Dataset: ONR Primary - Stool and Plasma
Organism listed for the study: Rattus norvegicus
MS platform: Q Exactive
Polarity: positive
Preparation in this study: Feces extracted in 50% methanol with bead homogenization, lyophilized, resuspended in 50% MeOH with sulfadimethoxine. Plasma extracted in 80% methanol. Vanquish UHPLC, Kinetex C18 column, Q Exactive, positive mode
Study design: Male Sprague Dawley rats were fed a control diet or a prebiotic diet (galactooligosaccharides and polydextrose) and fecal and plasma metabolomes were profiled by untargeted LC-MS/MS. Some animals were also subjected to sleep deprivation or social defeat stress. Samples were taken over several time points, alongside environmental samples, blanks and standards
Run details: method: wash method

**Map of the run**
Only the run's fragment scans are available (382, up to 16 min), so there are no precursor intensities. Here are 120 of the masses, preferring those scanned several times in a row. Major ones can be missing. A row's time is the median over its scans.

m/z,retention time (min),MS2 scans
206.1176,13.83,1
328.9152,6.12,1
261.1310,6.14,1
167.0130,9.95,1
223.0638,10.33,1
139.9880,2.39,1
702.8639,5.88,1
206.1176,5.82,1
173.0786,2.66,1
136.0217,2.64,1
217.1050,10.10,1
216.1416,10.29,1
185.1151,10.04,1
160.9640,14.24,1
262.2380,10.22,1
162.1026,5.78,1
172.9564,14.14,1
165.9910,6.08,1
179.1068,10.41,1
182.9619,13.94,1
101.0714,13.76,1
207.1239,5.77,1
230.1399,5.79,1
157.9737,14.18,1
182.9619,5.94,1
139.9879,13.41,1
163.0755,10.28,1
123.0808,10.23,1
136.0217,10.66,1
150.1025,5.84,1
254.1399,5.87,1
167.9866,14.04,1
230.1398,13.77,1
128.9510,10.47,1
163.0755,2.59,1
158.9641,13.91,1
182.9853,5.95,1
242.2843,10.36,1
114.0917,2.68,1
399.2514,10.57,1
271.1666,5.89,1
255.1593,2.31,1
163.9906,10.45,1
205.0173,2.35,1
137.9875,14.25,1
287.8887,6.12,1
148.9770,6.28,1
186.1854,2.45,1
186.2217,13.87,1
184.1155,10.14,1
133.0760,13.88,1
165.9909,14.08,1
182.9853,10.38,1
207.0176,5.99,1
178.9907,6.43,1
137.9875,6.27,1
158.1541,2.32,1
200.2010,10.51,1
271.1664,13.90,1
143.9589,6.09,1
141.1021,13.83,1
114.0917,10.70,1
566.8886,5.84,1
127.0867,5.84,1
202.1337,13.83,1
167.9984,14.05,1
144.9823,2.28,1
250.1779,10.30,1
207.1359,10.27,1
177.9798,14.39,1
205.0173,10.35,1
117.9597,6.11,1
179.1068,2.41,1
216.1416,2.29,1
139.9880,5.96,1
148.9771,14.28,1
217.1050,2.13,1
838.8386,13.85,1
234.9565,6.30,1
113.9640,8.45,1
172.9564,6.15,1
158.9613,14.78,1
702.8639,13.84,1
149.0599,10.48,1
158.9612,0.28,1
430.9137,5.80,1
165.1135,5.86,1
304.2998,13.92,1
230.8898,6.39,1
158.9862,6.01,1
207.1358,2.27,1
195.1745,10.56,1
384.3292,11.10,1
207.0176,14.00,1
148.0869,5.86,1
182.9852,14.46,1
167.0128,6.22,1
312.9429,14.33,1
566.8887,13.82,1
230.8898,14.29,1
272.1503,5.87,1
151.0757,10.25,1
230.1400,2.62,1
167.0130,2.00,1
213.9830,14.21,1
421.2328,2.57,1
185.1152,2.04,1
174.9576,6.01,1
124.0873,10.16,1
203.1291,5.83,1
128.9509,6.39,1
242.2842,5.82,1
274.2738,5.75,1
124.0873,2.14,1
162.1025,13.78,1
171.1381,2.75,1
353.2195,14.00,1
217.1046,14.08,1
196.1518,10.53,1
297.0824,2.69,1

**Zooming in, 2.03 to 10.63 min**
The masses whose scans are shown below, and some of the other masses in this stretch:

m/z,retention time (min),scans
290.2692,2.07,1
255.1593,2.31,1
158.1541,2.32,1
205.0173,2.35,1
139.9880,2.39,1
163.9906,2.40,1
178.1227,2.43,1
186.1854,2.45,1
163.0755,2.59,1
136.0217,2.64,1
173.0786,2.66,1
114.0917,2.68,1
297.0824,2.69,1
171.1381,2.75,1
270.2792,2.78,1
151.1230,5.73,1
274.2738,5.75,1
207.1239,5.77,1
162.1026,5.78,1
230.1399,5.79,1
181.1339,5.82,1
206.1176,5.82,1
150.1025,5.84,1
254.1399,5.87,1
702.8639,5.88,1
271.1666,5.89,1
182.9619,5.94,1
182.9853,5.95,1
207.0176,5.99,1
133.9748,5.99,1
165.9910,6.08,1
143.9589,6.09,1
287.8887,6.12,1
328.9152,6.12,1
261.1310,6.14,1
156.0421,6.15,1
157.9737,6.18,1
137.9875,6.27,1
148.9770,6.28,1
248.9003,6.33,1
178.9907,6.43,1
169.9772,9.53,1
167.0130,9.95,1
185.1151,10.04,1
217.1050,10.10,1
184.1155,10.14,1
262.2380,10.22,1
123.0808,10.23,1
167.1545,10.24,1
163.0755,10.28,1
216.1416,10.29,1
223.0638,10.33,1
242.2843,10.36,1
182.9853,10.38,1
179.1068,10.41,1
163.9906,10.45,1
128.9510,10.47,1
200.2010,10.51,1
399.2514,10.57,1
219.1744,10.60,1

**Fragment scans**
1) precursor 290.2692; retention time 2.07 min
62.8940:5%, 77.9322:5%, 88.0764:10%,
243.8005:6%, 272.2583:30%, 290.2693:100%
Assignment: C16H36NO3+; most likely C16H35NO3 as [M+H]+. No structure assigned.
Peaks: 88.0764 C4H10NO+ | 272.2583 C16H34NO2+ (loss of H2O) | 290.2693 precursor
Chance of each structure for C16H32O3 [M+NH4]+: 16-hydroxypalmitic acid, O=C(O)CCCCCCCCCCCCCCCO 0.14 | not listed 0.86

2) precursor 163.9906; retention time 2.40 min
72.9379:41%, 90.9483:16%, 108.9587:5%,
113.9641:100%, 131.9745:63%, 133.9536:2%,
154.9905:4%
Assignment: Reads as inorganic or metal-containing ion.

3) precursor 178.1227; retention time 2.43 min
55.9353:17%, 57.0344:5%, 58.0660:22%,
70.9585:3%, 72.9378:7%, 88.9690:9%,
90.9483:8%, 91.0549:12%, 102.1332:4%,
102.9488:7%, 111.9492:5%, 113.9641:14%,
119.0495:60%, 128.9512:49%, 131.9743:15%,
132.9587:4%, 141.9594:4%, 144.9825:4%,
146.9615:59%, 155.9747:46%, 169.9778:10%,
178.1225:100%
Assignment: Ion formula C11H16NO+; adduct and structure open. Some main peaks are unassigned, so the spectrum may be mixed.

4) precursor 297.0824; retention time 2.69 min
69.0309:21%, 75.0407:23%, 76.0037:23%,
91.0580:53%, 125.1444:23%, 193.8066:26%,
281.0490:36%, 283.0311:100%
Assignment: Reads as siloxane background ion. A better scan would help confirm this.

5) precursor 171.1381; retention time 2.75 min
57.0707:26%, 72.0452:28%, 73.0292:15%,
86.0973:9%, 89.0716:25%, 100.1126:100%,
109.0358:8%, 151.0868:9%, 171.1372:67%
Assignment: Best ion formula, uncertain: C10H19O2+. Some main peaks are unassigned, so the spectrum may be mixed.

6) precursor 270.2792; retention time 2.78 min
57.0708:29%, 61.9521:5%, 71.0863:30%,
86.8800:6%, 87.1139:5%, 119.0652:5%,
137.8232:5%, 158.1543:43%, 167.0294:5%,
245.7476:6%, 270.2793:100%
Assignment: Ion formula C17H36NO+; adduct and structure open. A better scan would help confirm this.
Peaks: 57.0708 C4H9+ | 71.0863 C5H11+ (loss of C12H25NO) | 158.1543 C9H20NO+ (loss of C8H16) | 270.2793 precursor
Chance of each structure for C17H35NO [M+H]+: 7-methyl-N-octyloctanamide, CCCCCCCCNC(=O)CCCCCC(C)C 0.18 | Capsi-amide, CC(=O)NCCCCCCCCCCCCC(C)C 0.08 | N-octylnonanamide, CCCCCCCCNC(=O)CCCCCCCC 0.05 | not listed 0.69

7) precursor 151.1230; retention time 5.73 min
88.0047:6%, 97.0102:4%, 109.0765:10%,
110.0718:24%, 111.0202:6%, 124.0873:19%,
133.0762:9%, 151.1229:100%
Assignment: Best ion formula, uncertain: C9H15N2+.

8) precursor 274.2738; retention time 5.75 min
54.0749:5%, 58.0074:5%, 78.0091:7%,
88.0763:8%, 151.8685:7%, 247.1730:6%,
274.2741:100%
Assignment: Ion formula C16H36NO2+; adduct and structure open.

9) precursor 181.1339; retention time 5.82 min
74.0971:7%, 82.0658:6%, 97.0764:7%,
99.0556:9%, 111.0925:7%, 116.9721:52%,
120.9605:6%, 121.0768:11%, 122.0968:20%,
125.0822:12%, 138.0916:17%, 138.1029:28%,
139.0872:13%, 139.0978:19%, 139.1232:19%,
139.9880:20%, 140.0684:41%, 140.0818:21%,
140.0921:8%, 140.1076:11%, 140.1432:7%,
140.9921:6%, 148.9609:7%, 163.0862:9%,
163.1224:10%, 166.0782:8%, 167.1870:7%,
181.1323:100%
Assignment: Best ion formula, uncertain: C10H17N2O+.

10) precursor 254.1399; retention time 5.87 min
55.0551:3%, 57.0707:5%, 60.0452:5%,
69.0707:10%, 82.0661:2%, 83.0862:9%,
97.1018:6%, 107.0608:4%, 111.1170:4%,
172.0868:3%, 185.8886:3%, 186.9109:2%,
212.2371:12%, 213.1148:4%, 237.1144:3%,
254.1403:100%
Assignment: Mass differences fit NH3 to 237.1144.

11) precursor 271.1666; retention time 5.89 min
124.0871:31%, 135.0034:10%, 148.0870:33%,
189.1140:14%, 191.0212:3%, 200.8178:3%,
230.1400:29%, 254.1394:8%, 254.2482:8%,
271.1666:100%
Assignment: Best ion formula, uncertain: C14H19N6+.
Peaks: 124.0871 C6H10N3+ (loss of C8H9N3) | 148.0870 C8H10N3+ (loss of C6H9N3) | 189.1140 C10H13N4+ (loss of C4H6N2) | 230.1400 C12H16N5+ (loss of C2H3N) | 271.1666 precursor

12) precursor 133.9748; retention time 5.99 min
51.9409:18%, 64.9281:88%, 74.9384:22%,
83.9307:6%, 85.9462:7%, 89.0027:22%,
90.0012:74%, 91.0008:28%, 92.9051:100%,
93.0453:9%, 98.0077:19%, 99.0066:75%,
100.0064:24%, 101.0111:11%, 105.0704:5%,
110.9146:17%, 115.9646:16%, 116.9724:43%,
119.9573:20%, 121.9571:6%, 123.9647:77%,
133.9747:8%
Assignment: Reads as inorganic or metal-containing ion.

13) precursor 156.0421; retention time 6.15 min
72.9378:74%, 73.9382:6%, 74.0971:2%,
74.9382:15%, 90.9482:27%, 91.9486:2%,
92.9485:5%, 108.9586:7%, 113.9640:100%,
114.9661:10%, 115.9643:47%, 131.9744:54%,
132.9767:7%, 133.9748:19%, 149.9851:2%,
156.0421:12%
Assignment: Reads as inorganic or metal-containing ion. A better scan would help confirm this.

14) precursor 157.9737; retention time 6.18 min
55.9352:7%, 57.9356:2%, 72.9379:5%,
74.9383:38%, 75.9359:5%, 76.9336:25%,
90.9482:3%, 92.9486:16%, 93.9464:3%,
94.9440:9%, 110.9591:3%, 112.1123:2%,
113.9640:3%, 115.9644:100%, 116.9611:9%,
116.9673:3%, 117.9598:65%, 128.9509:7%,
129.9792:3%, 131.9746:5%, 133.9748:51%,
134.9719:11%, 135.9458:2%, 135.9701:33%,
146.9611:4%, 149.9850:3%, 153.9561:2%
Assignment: Reads as inorganic or metal-containing ion.

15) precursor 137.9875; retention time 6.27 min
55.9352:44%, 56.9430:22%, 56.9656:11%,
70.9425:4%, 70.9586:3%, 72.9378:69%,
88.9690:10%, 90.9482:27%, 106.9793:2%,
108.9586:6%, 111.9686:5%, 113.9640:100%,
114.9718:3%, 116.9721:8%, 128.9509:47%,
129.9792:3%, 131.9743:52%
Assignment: Reads as inorganic or metal-containing ion.

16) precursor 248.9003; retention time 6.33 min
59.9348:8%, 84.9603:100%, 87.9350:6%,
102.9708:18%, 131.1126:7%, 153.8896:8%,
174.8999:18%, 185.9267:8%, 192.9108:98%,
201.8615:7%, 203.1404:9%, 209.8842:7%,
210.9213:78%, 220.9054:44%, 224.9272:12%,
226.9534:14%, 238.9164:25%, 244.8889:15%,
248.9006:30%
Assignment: Reads as inorganic or metal-containing ion.

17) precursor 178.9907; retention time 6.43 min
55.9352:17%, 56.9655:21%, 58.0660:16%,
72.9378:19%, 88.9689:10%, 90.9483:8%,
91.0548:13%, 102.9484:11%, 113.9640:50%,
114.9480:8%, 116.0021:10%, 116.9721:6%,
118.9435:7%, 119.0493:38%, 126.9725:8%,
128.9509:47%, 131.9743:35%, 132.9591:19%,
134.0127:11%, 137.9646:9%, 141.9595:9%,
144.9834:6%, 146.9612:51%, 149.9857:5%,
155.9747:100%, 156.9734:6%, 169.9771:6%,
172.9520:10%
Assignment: Reads as inorganic or metal-containing ion.

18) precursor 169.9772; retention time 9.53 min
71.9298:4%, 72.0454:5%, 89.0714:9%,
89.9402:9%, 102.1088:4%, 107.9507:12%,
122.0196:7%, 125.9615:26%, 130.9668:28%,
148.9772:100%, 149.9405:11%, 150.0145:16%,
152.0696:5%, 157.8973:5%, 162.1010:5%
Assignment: Reads as inorganic or metal-containing ion.

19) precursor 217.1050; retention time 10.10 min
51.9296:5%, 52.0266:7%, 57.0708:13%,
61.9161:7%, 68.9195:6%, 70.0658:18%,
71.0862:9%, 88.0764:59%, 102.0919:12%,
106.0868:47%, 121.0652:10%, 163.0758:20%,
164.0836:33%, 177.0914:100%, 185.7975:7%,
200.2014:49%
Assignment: Unknown.

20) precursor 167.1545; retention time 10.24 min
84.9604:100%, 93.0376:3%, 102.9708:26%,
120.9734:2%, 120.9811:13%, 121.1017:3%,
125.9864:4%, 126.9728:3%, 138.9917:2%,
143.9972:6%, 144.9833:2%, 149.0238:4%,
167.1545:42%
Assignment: Reads as inorganic or metal-containing ion. A better scan would help confirm this.

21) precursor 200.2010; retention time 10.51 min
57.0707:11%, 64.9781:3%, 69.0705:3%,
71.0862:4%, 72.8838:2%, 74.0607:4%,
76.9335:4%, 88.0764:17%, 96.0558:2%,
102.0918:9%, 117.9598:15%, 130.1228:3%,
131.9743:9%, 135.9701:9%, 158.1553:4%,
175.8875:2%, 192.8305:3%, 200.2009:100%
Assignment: Likely Dodecanamide, CCCCCCCCCCCC(N)=O or a close isomer (C12H25NO, [M+H]+).

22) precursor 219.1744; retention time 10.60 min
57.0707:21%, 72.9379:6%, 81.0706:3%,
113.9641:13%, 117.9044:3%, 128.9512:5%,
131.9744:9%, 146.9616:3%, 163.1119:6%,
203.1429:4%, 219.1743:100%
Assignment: C15H23O+; most likely C15H22O as [M+H]+. No structure assigned.

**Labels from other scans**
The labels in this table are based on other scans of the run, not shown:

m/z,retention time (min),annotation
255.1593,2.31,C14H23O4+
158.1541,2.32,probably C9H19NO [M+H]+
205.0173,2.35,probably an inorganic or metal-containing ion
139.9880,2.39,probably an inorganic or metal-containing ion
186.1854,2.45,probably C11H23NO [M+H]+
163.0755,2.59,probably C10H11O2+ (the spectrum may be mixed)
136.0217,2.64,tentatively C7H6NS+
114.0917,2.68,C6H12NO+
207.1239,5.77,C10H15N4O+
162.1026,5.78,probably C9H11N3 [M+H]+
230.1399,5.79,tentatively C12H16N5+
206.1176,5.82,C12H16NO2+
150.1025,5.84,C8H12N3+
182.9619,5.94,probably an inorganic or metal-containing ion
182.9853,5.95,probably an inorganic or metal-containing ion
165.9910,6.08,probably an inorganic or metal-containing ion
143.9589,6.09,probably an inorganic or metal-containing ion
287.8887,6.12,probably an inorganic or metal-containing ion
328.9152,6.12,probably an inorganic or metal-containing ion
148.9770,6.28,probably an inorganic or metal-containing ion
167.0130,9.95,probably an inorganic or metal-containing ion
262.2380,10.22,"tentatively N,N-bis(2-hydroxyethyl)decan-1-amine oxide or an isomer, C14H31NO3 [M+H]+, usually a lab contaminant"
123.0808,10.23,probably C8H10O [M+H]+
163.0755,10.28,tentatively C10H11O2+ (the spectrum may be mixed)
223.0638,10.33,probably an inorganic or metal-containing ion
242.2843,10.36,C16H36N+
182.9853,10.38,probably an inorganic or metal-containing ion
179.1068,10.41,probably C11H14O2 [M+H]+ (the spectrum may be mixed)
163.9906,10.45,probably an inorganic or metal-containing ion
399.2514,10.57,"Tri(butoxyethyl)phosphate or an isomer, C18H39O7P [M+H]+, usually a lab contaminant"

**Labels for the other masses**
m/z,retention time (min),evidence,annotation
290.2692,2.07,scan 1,probably C16H35NO3 [M+H]+
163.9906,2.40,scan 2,probably an inorganic or metal-containing ion
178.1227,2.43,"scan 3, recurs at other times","probably C11H16NO+ (the spectrum may be mixed) (perhaps background, or a peak's tail)"
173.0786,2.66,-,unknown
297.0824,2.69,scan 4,probably a siloxane background ion
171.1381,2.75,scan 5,tentatively C10H19O2+ (the spectrum may be mixed)
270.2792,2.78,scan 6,probably C17H36NO+
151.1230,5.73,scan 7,tentatively C9H15N2+
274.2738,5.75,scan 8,probably C16H36NO2+
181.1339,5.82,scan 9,tentatively C10H17N2O+
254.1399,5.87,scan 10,unknown
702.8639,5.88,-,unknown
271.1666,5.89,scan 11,tentatively C14H19N6+
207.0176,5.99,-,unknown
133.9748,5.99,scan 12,probably an inorganic or metal-containing ion
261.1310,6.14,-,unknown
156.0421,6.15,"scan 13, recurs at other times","probably an inorganic or metal-containing ion (perhaps background, or a peak's tail)"
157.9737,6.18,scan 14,probably an inorganic or metal-containing ion
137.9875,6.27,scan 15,probably an inorganic or metal-containing ion
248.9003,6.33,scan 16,probably an inorganic or metal-containing ion
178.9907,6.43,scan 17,probably an inorganic or metal-containing ion
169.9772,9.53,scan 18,probably an inorganic or metal-containing ion
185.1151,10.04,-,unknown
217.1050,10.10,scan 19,unknown
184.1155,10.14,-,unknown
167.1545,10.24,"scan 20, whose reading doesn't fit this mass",unknown
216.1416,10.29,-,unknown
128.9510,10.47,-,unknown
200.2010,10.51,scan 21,"likely Dodecanamide or an isomer, C12H25NO [M+H]+, usually a lab contaminant"
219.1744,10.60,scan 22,probably C15H22O [M+H]+